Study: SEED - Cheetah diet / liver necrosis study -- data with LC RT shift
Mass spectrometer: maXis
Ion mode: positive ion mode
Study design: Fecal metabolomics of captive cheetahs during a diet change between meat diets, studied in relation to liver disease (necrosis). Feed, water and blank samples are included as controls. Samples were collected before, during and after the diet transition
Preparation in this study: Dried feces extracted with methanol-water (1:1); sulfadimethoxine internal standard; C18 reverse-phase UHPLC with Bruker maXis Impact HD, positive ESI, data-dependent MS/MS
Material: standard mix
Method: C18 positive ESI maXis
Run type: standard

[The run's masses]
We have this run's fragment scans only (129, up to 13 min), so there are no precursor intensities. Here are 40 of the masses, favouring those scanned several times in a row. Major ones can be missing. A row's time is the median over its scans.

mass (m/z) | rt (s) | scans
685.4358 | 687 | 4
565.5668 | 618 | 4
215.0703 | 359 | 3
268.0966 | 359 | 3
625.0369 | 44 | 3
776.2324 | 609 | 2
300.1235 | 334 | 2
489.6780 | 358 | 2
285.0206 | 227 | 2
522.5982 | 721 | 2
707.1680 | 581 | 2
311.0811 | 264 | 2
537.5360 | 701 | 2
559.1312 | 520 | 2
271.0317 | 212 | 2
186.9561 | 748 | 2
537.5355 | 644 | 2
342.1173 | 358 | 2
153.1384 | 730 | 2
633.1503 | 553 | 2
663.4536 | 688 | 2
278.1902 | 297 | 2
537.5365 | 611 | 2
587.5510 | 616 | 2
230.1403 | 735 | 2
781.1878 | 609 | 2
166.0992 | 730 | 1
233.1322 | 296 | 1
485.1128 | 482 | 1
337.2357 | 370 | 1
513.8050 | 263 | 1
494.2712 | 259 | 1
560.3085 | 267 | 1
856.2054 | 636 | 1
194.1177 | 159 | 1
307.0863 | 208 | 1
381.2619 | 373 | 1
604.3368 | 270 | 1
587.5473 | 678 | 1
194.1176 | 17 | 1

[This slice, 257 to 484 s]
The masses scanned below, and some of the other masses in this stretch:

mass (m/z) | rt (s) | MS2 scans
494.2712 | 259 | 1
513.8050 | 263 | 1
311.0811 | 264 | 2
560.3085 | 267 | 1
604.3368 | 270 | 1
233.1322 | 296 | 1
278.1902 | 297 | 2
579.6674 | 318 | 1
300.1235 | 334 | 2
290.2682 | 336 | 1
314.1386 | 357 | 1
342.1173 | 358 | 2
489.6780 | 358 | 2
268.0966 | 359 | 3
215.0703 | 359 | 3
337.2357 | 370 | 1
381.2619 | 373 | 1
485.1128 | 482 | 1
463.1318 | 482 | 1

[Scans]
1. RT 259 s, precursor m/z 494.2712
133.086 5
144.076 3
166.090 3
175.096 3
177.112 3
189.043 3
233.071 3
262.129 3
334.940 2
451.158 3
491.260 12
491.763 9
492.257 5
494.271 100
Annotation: By mass alone: 144.076 C5H10N3O2+, 133.086 C6H13O3+. Often a marker: 133.086 (polyethylene glycol unit); isomers are possible.

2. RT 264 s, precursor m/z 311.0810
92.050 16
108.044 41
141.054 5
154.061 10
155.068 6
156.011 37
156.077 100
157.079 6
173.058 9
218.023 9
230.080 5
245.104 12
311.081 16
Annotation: [M+H]+ of C12H14N4O4S, probably Sulfadimethoxine, COc1cc(NS(=O)(=O)c2ccc(N)cc2)nc(OC)n1. (p = 0.79).
Annotated peaks:
  92.050 C6H6N+ (piece *c1ccc(N)cc1)
  108.044 C6H6NO+
  141.054 C7H9O3+
  154.061 C6H8N3O2+ (piece *Nc1cc(OC)nc(OC)n1)
  156.011 C6H6NO2S+ (piece *S(=O)(=O)c1ccc(N)cc1)
  156.077 C6H10N3O2+ (piece *Nc1cc(OC)nc(OC)n1)
  218.023 C6H8N3O4S+ (piece *S(=O)(=O)Nc1cc(OC)nc(OC)n1)
  245.104 C12H13N4O2+ (H2O2S lost)
  311.081 C12H15N4O4S+ (precursor)
Ranked candidates for C12H14N4O4S [M+H]+:
  Sulfadimethoxine, COc1cc(NS(=O)(=O)c2ccc(N)cc2)nc(OC)n1, p=0.79
  sulphamoprine, COc1cc(OC)nc(NS(=O)(=O)c2ccc(N)cc2)n1, p=0.09
  Sulfadoxine, COc1ncnc(NS(=O)(=O)c2ccc(N)cc2)c1OC, p=0.05
  none of these, p=0.07

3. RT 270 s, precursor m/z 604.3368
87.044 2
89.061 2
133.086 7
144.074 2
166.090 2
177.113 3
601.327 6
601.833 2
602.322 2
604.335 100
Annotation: The ion is C27H50N5O8S+. A better scan would help confirm this.

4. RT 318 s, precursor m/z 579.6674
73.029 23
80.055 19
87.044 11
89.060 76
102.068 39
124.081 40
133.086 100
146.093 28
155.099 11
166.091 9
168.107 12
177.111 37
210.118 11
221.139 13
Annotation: By mass alone: 133.086 C6H13O3+, 89.060 C4H9O2+, 87.044 C4H7O2+, 73.029 C3H5O2+. Often a marker: 133.086 (polyethylene glycol unit), 89.060 (polyethylene glycol unit); isomers are possible.

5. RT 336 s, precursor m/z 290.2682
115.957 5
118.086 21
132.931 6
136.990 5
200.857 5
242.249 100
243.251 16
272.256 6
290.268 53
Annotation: Tentative formulas, best first: C16H36NO3+ 0.80. Top candidate: [M+H]+ of C16H35NO3. Assuming C16H36NO3+: peaks explained: 242.249 C15H32NO+, 118.086 C5H12NO2+.

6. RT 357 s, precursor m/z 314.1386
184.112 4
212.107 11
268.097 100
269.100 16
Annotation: [M+H]+ of C18H19NO4, probably Coumarin 314, CCOC(=O)c1cc2cc3c4c(c2oc1=O)CCCN4CCC3. (p = 0.89).
Annotated peaks:
  184.112 C13H14N+
  212.107 C14H14NO+
  268.097 C16H14NO3+ (C2H6O lost)
Ranked candidates for C18H19NO4 [M+H]+:
  Coumarin 314, CCOC(=O)c1cc2cc3c4c(c2oc1=O)CCCN4CCC3, p=0.89
  none of these, p=0.11

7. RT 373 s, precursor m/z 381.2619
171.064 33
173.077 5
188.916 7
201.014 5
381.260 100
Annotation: Tentative composition C20H38NaO5+. A better scan would help confirm this. (p = 0.87).
Annotated peaks:
  171.064 C6H12NaO4+
  381.260 C20H38NaO5+ (precursor)

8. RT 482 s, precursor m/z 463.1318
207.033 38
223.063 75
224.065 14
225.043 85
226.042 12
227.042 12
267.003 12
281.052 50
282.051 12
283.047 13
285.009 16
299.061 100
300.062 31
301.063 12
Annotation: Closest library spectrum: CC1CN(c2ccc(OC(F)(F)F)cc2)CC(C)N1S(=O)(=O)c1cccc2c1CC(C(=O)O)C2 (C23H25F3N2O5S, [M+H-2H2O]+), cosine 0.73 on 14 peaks; too weak to name it.

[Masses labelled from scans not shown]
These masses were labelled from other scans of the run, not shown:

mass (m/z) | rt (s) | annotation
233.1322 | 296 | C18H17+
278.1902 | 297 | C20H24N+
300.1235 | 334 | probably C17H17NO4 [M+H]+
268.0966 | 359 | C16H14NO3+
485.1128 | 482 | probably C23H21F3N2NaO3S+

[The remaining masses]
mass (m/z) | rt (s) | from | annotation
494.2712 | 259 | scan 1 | no label
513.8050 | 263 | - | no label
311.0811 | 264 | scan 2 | likely Sulfadimethoxine, C12H14N4O4S [M+H]+, often an added standard
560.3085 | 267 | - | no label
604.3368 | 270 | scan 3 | probably C27H50N5O8S+
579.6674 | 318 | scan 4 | no label
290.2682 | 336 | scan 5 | no label
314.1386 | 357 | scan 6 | likely Coumarin 314, C18H19NO4 [M+H]+, usually a lab contaminant
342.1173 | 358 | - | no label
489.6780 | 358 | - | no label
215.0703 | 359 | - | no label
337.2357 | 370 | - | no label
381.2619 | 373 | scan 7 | tentatively C20H38NaO5+
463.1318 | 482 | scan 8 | no label